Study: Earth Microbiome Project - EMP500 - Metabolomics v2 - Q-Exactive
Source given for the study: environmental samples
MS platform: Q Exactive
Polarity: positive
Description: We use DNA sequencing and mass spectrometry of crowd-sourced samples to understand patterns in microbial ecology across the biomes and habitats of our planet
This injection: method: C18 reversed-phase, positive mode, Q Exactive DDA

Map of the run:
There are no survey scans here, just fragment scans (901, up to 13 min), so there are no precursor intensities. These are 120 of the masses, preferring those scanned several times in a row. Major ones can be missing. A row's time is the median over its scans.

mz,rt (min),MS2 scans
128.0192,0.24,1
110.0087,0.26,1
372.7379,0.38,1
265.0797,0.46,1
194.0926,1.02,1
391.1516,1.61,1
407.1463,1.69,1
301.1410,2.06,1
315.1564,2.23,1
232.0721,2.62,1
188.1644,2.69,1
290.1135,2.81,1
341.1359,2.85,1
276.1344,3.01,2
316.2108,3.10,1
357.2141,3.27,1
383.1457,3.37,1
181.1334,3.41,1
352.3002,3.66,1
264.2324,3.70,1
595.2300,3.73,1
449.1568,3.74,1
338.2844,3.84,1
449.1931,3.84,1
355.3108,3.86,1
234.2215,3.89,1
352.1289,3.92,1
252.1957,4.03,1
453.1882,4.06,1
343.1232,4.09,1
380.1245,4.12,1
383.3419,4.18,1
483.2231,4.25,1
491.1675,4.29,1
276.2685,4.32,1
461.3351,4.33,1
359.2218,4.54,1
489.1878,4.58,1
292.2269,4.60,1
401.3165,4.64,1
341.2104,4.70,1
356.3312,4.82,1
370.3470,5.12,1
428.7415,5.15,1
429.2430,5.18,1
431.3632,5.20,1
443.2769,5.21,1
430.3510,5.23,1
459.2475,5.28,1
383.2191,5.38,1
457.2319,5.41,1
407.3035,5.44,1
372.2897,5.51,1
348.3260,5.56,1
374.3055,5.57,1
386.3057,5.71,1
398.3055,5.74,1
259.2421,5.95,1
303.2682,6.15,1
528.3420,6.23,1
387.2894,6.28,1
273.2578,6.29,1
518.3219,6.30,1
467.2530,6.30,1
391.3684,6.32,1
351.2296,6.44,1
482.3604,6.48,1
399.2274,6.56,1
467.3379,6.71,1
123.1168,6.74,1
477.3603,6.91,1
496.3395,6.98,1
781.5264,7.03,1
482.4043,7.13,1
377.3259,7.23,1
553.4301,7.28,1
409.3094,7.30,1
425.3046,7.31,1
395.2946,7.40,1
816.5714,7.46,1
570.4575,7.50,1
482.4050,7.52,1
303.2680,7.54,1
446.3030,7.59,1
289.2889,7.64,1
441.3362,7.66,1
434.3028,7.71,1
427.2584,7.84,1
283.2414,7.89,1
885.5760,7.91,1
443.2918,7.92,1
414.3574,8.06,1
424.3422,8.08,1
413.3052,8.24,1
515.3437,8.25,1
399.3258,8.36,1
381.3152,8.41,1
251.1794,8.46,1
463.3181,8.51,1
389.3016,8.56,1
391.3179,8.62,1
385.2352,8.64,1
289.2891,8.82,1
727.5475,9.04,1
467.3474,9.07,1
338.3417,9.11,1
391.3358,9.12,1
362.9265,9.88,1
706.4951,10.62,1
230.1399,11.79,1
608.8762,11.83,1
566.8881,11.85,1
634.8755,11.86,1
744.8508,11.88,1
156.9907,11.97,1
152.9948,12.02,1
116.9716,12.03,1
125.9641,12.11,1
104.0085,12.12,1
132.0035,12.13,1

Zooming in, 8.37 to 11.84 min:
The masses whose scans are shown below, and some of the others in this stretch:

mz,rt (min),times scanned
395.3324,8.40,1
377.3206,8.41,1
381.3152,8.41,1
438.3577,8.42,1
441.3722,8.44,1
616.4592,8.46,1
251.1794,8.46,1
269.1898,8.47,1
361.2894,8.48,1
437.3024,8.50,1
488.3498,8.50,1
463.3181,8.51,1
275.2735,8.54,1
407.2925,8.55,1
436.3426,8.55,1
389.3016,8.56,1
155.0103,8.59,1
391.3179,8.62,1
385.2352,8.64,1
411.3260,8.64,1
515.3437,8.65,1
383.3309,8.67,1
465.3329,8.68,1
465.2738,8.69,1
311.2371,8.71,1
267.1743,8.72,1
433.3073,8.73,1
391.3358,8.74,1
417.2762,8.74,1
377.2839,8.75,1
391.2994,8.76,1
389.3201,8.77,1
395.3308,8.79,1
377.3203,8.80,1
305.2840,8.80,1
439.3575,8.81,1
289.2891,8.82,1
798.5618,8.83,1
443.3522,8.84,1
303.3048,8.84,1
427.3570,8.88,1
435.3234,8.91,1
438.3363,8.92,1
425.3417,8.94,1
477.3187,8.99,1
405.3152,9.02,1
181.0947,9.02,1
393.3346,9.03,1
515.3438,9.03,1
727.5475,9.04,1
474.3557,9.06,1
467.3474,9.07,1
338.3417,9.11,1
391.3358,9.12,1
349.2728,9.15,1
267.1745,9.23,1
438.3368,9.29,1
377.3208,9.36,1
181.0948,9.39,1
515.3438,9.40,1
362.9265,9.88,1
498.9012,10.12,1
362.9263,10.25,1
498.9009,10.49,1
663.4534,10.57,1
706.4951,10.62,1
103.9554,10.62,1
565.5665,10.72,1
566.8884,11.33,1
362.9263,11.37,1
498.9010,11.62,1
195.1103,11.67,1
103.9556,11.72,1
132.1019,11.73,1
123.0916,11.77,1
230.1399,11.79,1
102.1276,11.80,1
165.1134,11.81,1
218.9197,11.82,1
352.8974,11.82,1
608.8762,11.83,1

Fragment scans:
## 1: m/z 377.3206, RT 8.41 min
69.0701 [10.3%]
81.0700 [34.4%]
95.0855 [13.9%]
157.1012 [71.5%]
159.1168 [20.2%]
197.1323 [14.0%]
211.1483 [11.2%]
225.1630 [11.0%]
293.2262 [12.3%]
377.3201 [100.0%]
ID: Ion formula C28H41+; adduct and structure open.
Annotated peaks:
  377.3201 precursor
  293.2262 C22H29+ loss of C6H12
  225.1630 C17H21+ loss of C11H20
  211.1483 C16H19+ loss of C12H22
  197.1323 C15H17+ loss of C13H24
  159.1168 C12H15+
  157.1012 C12H13+
  95.0855 C7H11+
  81.0700 C6H9+
  69.0701 C5H9+

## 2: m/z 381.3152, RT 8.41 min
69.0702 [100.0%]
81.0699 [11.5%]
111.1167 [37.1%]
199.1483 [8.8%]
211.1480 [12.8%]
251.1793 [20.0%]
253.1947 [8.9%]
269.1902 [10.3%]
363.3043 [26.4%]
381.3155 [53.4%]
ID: Ion formula C27H41O+; adduct and structure open.
Annotated peaks:
  381.3155 precursor
  363.3043 C27H39+ loss of H2O
  269.1902 C19H25O+ loss of C8H16
  253.1947 C19H25+ loss of C8H16O
  251.1793 C19H23+ loss of C8H18O
  211.1480 C16H19+ loss of C11H22O
  199.1483 C15H19+ loss of C12H22O
  111.1167 C8H15+
  81.0699 C6H9+
  69.0702 C5H9+

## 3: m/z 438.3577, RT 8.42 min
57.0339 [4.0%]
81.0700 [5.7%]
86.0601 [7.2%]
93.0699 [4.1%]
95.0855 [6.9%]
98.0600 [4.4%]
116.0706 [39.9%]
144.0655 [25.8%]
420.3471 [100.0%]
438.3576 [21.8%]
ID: Ion formula C26H48NO4+; adduct and structure open.
Annotated peaks:
  438.3576 precursor
  420.3471 C26H46NO3+ loss of H2O
  144.0655 C6H10NO3+
  116.0706 C5H10NO2+
  98.0600 C5H8NO+
  95.0855 C7H11+
  93.0699 C7H9+
  86.0601 C4H8NO+
  81.0700 C6H9+
  57.0339 C3H5O+

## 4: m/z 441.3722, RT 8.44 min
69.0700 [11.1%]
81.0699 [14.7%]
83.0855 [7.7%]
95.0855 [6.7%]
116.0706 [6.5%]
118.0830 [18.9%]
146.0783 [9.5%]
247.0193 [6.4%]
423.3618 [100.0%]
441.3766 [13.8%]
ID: Best ion formula, uncertain: C30H49O2+.
Annotated peaks:
  441.3766 precursor
  423.3618 C30H47O+ loss of H2O
  95.0855 C7H11+
  83.0855 C6H11+
  81.0699 C6H9+
  69.0700 C5H9+

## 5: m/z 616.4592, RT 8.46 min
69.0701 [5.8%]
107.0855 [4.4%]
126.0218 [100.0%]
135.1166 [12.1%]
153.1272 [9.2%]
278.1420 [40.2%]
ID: Fragments with one fitting formula: 153.1272 C10H17O+, 135.1166 C10H15+, 69.0701 C5H9+. Ranked ion formulas (unconfirmed): C34H66NO6S+ 0.36.

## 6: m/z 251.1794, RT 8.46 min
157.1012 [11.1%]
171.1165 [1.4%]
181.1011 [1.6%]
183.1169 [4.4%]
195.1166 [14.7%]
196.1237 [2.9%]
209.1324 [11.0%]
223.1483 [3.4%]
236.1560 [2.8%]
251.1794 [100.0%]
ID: Ion formula C19H23+; adduct and structure open.
Annotated peaks:
  251.1794 precursor
  236.1560 C18H20+•
  223.1483 C17H19+ loss of C2H4
  209.1324 C16H17+ loss of C3H6
  196.1237 C15H16+•
  195.1166 C15H15+ loss of C4H8
  183.1169 C14H15+ loss of C5H8
  181.1011 C14H13+ loss of C5H10
  171.1165 C13H15+ loss of C6H8
  157.1012 C12H13+ loss of C7H10

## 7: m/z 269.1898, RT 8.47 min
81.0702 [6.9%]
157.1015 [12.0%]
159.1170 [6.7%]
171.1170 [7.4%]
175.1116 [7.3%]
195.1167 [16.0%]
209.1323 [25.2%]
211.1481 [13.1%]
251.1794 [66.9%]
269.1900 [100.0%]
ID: Ion formula C19H25O+; adduct and structure open.
Annotated peaks:
  269.1900 precursor
  251.1794 C19H23+ loss of H2O
  211.1481 C16H19+ loss of C3H6O
  209.1323 C16H17+ loss of C3H8O
  195.1167 C15H15+ loss of C4H10O
  175.1116 C12H15O+ loss of C7H10
  171.1170 C13H15+ loss of C6H10O
  159.1170 C12H15+ loss of C7H10O
  157.1015 C12H13+ loss of C7H12O
  81.0702 C6H9+ loss of C13H16O
Ranked candidates:
  CC12CCC(O)CC1=CCC1=C2CCC2(C)C(=O)CCC12 as [M+H-H2O]+: 0.14
  CC12CCC3C(C=CC4=CC=CCC43C)C1CCC2=O as [M+H]+: 0.13
  not listed: 0.73

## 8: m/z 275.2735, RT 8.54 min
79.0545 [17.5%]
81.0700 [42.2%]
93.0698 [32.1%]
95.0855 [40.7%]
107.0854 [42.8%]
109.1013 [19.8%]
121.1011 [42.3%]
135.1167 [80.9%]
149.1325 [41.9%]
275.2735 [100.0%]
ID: Ion formula C20H35+; adduct and structure open.
Annotated peaks:
  275.2735 precursor
  149.1325 C11H17+ loss of C9H18
  135.1167 C10H15+ loss of C10H20
  109.1013 C8H13+ loss of C12H22
  107.0854 C8H11+ loss of C12H24
  95.0855 C7H11+ loss of C13H24
  93.0698 C7H9+ loss of C13H26
  81.0700 C6H9+ loss of C14H26
  79.0545 C6H7+ loss of C14H28

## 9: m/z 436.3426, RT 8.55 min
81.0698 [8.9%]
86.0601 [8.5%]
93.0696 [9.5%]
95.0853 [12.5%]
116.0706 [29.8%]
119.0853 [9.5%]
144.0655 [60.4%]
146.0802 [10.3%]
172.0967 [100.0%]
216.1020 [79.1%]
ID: C26H46NO4+ fits the precursor's mass; [M+H]+ of C26H45NO4. Structure not assigned.
Annotated peaks:
  216.1020 C13H14NO2+
  172.0967 C8H14NO3+
  146.0802 C6H12NO3+
  144.0655 C6H10NO3+
  119.0853 C9H11+
  116.0706 C5H10NO2+
  95.0853 C7H11+
  93.0696 C7H9+
  86.0601 C4H8NO+
  81.0698 C6H9+

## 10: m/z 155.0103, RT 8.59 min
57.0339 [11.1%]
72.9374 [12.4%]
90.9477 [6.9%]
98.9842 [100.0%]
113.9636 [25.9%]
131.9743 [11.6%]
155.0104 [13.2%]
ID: Ion formula C3H8O5P+; adduct and structure open.
Annotated peaks:
  155.0104 precursor
  98.9842 H4O4P+ loss of C3H4O
  57.0339 C3H5O+ loss of H3PO4

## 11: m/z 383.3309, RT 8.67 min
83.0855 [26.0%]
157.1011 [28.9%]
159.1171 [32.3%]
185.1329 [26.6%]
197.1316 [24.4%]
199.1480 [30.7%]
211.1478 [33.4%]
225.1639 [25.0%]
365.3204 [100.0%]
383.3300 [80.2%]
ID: Ion formula C27H43O+; adduct and structure open.
Annotated peaks:
  383.3300 precursor
  365.3204 C27H41+ loss of H2O
  225.1639 C17H21+ loss of C10H22O
  211.1478 C16H19+ loss of C11H24O
  199.1480 C15H19+ loss of C12H24O
  197.1316 C15H17+ loss of C12H26O
  185.1329 C14H17+ loss of C13H26O
  159.1171 C12H15+
  157.1011 C12H13+
  83.0855 C6H11+

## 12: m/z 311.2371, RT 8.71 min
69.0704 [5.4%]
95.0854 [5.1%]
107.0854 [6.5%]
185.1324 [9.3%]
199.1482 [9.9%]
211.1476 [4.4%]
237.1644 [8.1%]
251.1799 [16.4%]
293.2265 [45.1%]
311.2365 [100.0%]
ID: Ion formula C22H31O+; adduct and structure open.
Annotated peaks:
  311.2365 precursor
  293.2265 C22H29+ loss of H2O
  251.1799 C19H23+ loss of C3H8O
  237.1644 C18H21+ loss of C4H10O
  211.1476 C16H19+ loss of C6H12O
  199.1482 C15H19+ loss of C7H12O
  185.1324 C14H17+ loss of C8H14O
  107.0854 C8H11+
  95.0854 C7H11+
  69.0704 C5H9+

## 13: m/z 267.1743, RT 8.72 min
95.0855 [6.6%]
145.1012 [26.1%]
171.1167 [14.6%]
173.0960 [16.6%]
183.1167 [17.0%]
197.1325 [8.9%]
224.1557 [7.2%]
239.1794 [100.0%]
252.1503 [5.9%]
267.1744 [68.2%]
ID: Ion formula C19H23O+; adduct and structure open.
Annotated peaks:
  267.1744 precursor
  239.1794 C18H23+ loss of CO
  197.1325 C15H17+ loss of C4H6O
  183.1167 C14H15+ loss of C5H8O
  173.0960 C12H13O+ loss of C7H10
  171.1167 C13H15+ loss of C6H8O
  145.1012 C11H13+ loss of C8H10O
  95.0855 C7H11+ loss of C12H12O

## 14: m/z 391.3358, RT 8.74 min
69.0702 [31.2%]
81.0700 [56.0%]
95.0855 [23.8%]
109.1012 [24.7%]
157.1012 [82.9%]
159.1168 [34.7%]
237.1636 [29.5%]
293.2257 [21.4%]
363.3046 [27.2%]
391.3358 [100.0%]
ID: Best ion formula, uncertain: C29H43+. Likely class: Steroids and steroid derivatives.
Annotated peaks:
  391.3358 precursor
  363.3046 C27H39+ loss of C2H4
  293.2257 C22H29+ loss of C7H14
  237.1636 C18H21+ loss of C11H22
  159.1168 C12H15+
  157.1012 C12H13+
  109.1012 C8H13+
  95.0855 C7H11+
  81.0700 C6H9+
  69.0702 C5H9+

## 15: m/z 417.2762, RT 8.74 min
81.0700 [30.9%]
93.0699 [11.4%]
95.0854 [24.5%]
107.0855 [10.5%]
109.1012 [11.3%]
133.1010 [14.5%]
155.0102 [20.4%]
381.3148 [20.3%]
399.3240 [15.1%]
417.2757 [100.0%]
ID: Ion formula C27H38NaO2+; adduct and structure open. This ion alone may not settle the call.
Annotated peaks:
  417.2757 precursor
  133.1010 C10H13+
  109.1012 C8H13+
  107.0855 C8H11+
  95.0854 C7H11+
  93.0699 C7H9+
  81.0700 C6H9+

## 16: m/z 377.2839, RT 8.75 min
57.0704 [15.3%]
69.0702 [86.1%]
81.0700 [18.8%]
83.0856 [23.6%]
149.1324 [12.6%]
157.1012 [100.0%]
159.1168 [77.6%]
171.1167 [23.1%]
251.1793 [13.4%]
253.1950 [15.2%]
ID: Best ion formula, uncertain: C27H37O+. This ion alone may not settle the call.
Annotated peaks:
  253.1950 C19H25+ loss of C8H12O
  251.1793 C19H23+ loss of C8H14O
  171.1167 C13H15+
  159.1168 C12H15+
  157.1012 C12H13+
  149.1324 C11H17+
  83.0856 C6H11+
  81.0700 C6H9+
  69.0702 C5H9+
  57.0704 C4H9+

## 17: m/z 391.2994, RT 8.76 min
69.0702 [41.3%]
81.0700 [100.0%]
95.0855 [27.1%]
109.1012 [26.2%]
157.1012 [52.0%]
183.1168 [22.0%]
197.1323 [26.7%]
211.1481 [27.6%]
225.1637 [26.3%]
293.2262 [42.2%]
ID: Best ion formula, uncertain: C28H39O+.
Annotated peaks:
  293.2262 C22H29+ loss of C6H10O
  225.1637 C17H21+ loss of C11H18O
  211.1481 C16H19+ loss of C12H20O
  197.1323 C15H17+ loss of C13H22O
  183.1168 C14H15+
  157.1012 C12H13+
  109.1012 C8H13+
  95.0855 C7H11+
  81.0700 C6H9+
  69.0702 C5H9+

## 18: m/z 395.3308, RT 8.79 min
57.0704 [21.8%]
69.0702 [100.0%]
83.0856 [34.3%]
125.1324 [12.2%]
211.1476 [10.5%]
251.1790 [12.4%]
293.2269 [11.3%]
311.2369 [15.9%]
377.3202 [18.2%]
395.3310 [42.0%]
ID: Ion C28H43O+, likely [M+H]+ of C28H42O; structure open. Likely class: Steroids and steroid derivatives.
Annotated peaks:
  395.3310 precursor
  377.3202 C28H41+ loss of H2O
  311.2369 C22H31O+ loss of C6H12
  293.2269 C22H29+ loss of C6H14O
  251.1790 C19H23+ loss of C9H20O
  211.1476 C16H19+ loss of C12H24O
  125.1324 C9H17+
  83.0856 C6H11+
  69.0702 C5H9+
  57.0704 C4H9+
Ranked candidates:
  CC(C)C(C)C=CC(C)C1CC=C2C3=C(CCC21C)C1(C)CCC(O)CC1=CC3 as [M+H]+: 0.18
  Cerevisterol, CC(C)C(C)C=CC(C)C1CCC2C3=CC(O)C4(O)CC(O)CCC4(C)C3CCC21C as [M+H-2H2O]+: 0.14
  not listed: 0.68

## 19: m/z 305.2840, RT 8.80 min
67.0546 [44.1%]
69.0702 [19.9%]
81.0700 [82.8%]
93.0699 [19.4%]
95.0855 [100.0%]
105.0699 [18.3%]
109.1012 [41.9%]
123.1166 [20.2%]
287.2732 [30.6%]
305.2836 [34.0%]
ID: Ion formula C21H37O+; adduct and structure open.
Annotated peaks:
  305.2836 precursor
  287.2732 C21H35+ loss of H2O
  123.1166 C9H15+ loss of C12H22O
  109.1012 C8H13+ loss of C13H24O
  105.0699 C8H9+
  95.0855 C7H11+
  93.0699 C7H9+
  81.0700 C6H9+
  69.0702 C5H9+
  67.0546 C5H7+

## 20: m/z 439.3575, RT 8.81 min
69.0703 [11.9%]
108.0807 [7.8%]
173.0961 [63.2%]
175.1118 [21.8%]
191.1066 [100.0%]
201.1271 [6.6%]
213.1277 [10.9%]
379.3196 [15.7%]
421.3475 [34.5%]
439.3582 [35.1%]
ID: Ion formula C30H47O2+; adduct and structure open.
Annotated peaks:
  439.3582 precursor
  421.3475 C30H45O+ loss of H2O
  213.1277 C15H17O+
  201.1271 C14H17O+
  191.1066 C12H15O2+
  175.1118 C12H15O+
  173.0961 C12H13O+
  69.0703 C5H9+
Ranked candidates for C30H46O2 [M+H]+:
  CC(C)CCCC(C)C1CCC2(C)C3=C(C=CC12C)C1(C)CCC(O)C(C)(C)C1=CC3=O: 0.05
  CC(CCCC(C)C1CCC2C3=C(CCC21C)C1(C)CCC(O)CC1=CC3=O)C1CC1C (in silico): 0.05
  not listed: 0.90

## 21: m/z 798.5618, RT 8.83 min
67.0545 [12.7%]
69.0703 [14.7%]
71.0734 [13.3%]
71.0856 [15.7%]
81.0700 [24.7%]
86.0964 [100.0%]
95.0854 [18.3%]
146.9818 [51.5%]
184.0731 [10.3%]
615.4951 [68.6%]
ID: Formula C42H82NO9P ([M+Na]+), rings plus double bonds: 3. No structure assigned.
Annotated peaks:
  615.4951 C37H68NaO5+ loss of C5H14NO4P
  146.9818 C2H5NaO4P+
  95.0854 C7H11+
  86.0964 C5H12N+
  81.0700 C6H9+
  71.0856 C5H11+
  69.0703 C5H9+
  67.0545 C5H7+

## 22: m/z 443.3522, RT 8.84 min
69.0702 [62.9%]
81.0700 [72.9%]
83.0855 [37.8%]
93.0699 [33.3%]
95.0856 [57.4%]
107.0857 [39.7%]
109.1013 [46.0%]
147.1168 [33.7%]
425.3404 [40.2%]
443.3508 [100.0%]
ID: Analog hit: Ergosterol peroxide | CC(C)C(C)C=CC(C)C1CCC2C1(C)CCC1C23C=CC2(CC(O)CCC12C)OO3 | [M+H]+ | delta +14.0157 | +CH2. (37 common, 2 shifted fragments) So [M+H]+ of C29H46O3. Probably one more CH2 (methylated form or homolog); the site is not known.
Annotated peaks:
  443.3508 precursor
  425.3404 C29H45O2+ loss of H2O
  147.1168 C11H15+
  109.1013 C8H13+
  107.0857 C8H11+
  95.0856 C7H11+
  93.0699 C7H9+
  83.0855 C6H11+
  81.0700 C6H9+
  69.0702 C5H9+

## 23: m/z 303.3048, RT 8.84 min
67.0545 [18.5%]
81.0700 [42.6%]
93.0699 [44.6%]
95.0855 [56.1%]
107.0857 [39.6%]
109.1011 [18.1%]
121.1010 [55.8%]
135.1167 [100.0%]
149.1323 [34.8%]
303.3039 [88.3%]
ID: Ion formula C22H39+; adduct and structure open.
Annotated peaks:
  303.3039 precursor
  149.1323 C11H17+ loss of C11H22
  135.1167 C10H15+ loss of C12H24
  109.1011 C8H13+ loss of C14H26
  107.0857 C8H11+ loss of C14H28
  95.0855 C7H11+
  93.0699 C7H9+
  81.0700 C6H9+
  67.0545 C5H7+
Ranked candidates for C22H40O [M+H-H2O]+:
  2-ethyl-3-[(2Z,5Z)-octadeca-2,5-dienyl]oxirane, CCCCCCCCCCCCC=CCC=CCC1OC1CC: 0.05
  CCC=CCC=CCC=CC(O)CCCCCCCCCCC (in silico): 0.03
  2-dodecyl-3-[(2Z,5Z)-octa-2,5-dienyl]oxirane, CCC=CCC=CCC1OC1CCCCCCCCCCCC: 0.03
  not listed: 0.89

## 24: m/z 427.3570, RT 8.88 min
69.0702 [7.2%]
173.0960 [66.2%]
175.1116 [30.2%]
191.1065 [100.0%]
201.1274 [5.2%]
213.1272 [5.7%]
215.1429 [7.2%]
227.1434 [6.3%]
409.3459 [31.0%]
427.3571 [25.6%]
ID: Ion C29H47O2+, likely [M+H]+ of C29H46O2; structure open.
Annotated peaks:
  427.3571 precursor
  409.3459 C29H45O+ loss of H2O
  227.1434 C16H19O+
  215.1429 C15H19O+
  213.1272 C15H17O+
  201.1274 C14H17O+
  191.1065 C12H15O2+
  175.1116 C12H15O+
  173.0960 C12H13O+
  69.0702 C5H9+
Ranked candidates for C29H46O2 [M+H]+:
  CCC(CCC(C)C1CCC2C3=C(CCC21C)C1(C)CCC(O)CC1=CC3=O)C(C)C: 0.31
  not listed: 0.69

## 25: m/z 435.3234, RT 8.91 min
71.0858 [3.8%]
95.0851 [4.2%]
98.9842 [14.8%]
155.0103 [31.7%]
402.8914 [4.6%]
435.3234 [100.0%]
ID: Ion C23H48O5P+, likely [M+H]+ of C23H47O5P; structure open.
Annotated peaks:
  435.3234 precursor
  155.0103 C3H8O5P+
  98.9842 H4O4P+
  95.0851 C7H11+
  71.0858 C5H11+
Ranked candidates for C23H47O5P [M+H]+:
  2-didecoxyphosphorylpropanoic acid, CCCCCCCCCCOP(=O)(OCCCCCCCCCC)C(C)C(=O)O: 0.35
  bis(8-methylnonyl) oxiran-2-ylmethyl phosphate, CC(C)CCCCCCCOP(=O)(OCCCCCCCC(C)C)OCC1CO1: 0.07
  (3-oxo-4-propylicosyl) dihydrogen phosphate, CCCCCCCCCCCCCCCCC(CCC)C(=O)CCOP(=O)(O)O: 0.04
  icosyl dimethoxyphosphorylformate, CCCCCCCCCCCCCCCCCCCCOC(=O)P(=O)(OC)OC: 0.03
  not listed: 0.51

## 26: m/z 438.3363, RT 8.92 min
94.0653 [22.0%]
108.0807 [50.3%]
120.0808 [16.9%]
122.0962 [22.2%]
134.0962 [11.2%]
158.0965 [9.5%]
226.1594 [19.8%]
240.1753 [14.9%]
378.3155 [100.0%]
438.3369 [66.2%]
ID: Ion formula C29H44NO2+; adduct and structure open.
Annotated peaks:
  438.3369 precursor
  378.3155 C27H40N+ loss of C2H4O2
  240.1753 C17H22N+ loss of C12H22O2
  226.1594 C16H20N+
  158.0965 C11H12N+
  134.0962 C9H12N+
  122.0962 C8H12N+
  120.0808 C8H10N+
  108.0807 C7H10N+
  94.0653 C6H8N+

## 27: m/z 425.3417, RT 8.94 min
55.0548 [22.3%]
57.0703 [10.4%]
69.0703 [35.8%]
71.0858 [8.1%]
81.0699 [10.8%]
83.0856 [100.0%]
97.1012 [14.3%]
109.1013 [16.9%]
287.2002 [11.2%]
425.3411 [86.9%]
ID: Ion C29H45O2+, likely [M+H]+ of C29H44O2; structure open.
Annotated peaks:
  425.3411 precursor
  287.2002 C19H27O2+ loss of C10H18
  109.1013 C8H13+
  97.1012 C7H13+
  83.0856 C6H11+
  81.0699 C6H9+
  71.0858 C5H11+
  69.0703 C5H9+
  57.0703 C4H9+
  55.0548 C4H7+
Ranked candidates for C29H44O2 [M+H]+:
  CCC(C=CC(C)C1CCC2C3=C(CCC21C)C1(C)CCC(O)CC1=CC3=O)C(C)C: 0.25
  CCC(C=CC(C)C1CCC2C3=CC(=O)C4CC(=O)CCC4(C)C3CCC21C)C(C)C (in silico): 0.09
  not listed: 0.66

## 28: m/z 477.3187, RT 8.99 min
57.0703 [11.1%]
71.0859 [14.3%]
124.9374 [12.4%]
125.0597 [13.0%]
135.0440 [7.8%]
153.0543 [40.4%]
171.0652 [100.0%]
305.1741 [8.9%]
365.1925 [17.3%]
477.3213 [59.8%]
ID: Best ion formula, uncertain: C26H46NaO6+.
Annotated peaks:
  477.3213 precursor
  365.1925 C18H30NaO6+ loss of C8H16
  171.0652 C8H11O4+
  153.0543 C8H9O3+
  135.0440 C8H7O2+
  125.0597 C7H9O2+
  71.0859 C5H11+
  57.0703 C4H9+

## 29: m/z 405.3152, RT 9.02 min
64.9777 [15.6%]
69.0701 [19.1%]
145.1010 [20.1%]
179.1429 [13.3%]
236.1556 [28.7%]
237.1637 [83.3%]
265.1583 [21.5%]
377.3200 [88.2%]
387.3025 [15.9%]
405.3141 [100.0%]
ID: Best ion formula, uncertain: C29H41O+.
Annotated peaks:
  405.3141 precursor
  377.3200 C28H41+ loss of CO
  265.1583 C19H21O+ loss of C10H20
  237.1637 C18H21+ loss of C11H20O
  236.1556 C18H20+•
  179.1429 C12H19O+
  145.1010 C11H13+
  69.0701 C5H9+

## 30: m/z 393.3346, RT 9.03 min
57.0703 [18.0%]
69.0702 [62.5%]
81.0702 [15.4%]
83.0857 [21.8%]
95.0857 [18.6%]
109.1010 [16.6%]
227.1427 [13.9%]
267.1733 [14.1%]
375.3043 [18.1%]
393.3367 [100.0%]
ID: Fragments with one fitting formula: 109.1010 C8H13+, 95.0857 C7H11+, 83.0857 C6H11+, 81.0702 C6H9+, 69.0702 C5H9+, 57.0703 C4H9+.

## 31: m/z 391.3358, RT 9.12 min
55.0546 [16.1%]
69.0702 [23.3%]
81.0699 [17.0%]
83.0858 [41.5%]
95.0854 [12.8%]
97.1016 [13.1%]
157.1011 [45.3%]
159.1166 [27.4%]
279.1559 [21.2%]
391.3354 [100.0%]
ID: The ion is best explained as C29H43+.
Annotated peaks:
  391.3354 precursor
  159.1166 C12H15+
  157.1011 C12H13+
  97.1016 C7H13+
  95.0854 C7H11+
  83.0858 C6H11+
  81.0699 C6H9+
  69.0702 C5H9+
  55.0546 C4H7+

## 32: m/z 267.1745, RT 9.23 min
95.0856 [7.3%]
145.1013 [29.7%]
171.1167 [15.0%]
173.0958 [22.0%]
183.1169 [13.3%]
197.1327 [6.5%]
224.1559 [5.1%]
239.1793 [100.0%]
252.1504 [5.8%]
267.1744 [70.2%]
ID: Ion formula C19H23O+; adduct and structure open.
Annotated peaks:
  267.1744 precursor
  239.1793 C18H23+ loss of CO
  197.1327 C15H17+ loss of C4H6O
  183.1169 C14H15+ loss of C5H8O
  173.0958 C12H13O+ loss of C7H10
  171.1167 C13H15+ loss of C6H8O
  145.1013 C11H13+ loss of C8H10O
  95.0856 C7H11+ loss of C12H12O

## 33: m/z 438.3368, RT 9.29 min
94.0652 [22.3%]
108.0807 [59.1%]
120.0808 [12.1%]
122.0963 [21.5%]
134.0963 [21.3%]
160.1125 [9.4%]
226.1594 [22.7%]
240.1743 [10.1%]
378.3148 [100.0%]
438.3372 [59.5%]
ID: Ion formula C29H44NO2+; adduct and structure open.
Annotated peaks:
  438.3372 precursor
  378.3148 C27H40N+ loss of C2H4O2
  240.1743 C17H22N+ loss of C12H22O2
  226.1594 C16H20N+
  160.1125 C11H14N+
  134.0963 C9H12N+
  122.0963 C8H12N+
  120.0808 C8H10N+
  108.0807 C7H10N+
  94.0652 C6H8N+

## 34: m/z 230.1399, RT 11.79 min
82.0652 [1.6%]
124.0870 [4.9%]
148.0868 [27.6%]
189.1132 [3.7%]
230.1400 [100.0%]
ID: Ion formula C12H16N5+; adduct and structure open.
Annotated peaks:
  230.1400 precursor
  189.1132 C10H13N4+ loss of C2H3N
  148.0868 C8H10N3+ loss of C4H6N2
  124.0870 C6H10N3+ loss of C6H6N2
  82.0652 C5H8N+ loss of C7H8N4

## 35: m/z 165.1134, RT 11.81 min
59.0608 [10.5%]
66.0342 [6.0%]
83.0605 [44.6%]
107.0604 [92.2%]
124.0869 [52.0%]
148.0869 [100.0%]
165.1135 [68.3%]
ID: Ion formula C8H13N4+; adduct and structure open.
Annotated peaks:
  165.1135 precursor
  148.0869 C8H10N3+ loss of NH3
  124.0869 C6H10N3+ loss of C2H3N
  107.0604 C6H7N2+ loss of C2H6N2
  83.0605 C4H7N2+ loss of C4H6N2
  66.0342 C4H4N+ loss of C4H9N3
  59.0608 C2H7N2+ loss of C6H6N2

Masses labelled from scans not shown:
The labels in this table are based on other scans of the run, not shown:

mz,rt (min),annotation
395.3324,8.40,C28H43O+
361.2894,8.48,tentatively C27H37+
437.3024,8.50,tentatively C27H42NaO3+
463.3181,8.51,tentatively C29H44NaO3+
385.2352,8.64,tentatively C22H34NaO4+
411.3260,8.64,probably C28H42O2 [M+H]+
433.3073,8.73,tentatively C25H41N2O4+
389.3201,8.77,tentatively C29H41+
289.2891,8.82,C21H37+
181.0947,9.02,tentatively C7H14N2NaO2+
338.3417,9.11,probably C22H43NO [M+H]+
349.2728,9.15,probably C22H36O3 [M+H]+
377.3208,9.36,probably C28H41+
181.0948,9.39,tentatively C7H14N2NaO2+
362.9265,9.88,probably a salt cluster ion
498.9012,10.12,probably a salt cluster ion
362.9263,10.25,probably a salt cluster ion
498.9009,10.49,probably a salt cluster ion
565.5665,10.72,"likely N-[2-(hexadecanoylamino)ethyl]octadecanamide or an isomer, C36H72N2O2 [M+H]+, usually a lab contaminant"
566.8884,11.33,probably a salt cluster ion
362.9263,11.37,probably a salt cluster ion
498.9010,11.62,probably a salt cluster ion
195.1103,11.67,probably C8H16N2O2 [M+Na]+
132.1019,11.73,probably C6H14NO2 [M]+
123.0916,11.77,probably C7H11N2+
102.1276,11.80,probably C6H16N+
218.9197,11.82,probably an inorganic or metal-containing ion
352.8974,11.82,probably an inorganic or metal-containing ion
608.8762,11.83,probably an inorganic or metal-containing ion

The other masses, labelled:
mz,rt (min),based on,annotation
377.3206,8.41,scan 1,C28H41+
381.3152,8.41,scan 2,C27H41O+
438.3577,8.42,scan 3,C26H48NO4+
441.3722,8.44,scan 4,tentatively C30H49O2+
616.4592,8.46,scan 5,unlabelled
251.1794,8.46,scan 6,C19H23+
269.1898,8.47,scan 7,C19H25O+
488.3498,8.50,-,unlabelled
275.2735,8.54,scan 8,C20H35+
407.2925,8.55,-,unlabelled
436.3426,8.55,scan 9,probably C26H45NO4 [M+H]+
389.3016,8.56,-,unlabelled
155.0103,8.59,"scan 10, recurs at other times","C3H8O5P+ (perhaps background, or a peak's tail)"
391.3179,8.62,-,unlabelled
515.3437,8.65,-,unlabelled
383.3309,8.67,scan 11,C27H43O+
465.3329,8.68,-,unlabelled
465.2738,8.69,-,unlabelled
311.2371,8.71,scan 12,C22H31O+
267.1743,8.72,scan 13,C19H23O+
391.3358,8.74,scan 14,tentatively C29H43+
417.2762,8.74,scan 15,probably C27H38NaO2+
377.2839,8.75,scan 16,tentatively C27H37O+
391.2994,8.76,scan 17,tentatively C28H39O+
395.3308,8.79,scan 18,probably C28H42O [M+H]+
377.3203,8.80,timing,probably [M+H-H2O]+ of the molecule that gives 395.3308 (C28H42O)
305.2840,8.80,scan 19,C21H37O+
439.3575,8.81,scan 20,C30H47O2+
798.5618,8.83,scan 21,probably C42H82NO9P [M+Na]+
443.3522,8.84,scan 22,probably C29H46O3 [M+H]+
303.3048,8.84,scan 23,C22H39+
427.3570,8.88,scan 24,probably C29H46O2 [M+H]+
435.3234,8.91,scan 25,probably C23H47O5P [M+H]+
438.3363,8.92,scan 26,C29H44NO2+
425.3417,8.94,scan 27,probably C29H44O2 [M+H]+
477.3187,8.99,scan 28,tentatively C26H46NaO6+
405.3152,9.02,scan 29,tentatively C29H41O+
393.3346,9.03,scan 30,unlabelled
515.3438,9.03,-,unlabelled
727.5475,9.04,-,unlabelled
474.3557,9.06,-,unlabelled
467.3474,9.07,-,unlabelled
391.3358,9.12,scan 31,C29H43+
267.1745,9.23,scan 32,C19H23O+
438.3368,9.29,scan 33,C29H44NO2+
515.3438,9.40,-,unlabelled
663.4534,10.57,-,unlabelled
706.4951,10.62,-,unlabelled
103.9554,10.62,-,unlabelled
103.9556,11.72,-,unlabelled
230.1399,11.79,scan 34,C12H16N5+
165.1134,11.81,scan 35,C8H13N4+

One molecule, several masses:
- At 8.79 min, 2 masses probably come from one molecule, C28H42O: 395.3308 [M+H]+ and 377.3203 [M+H-H2O]+.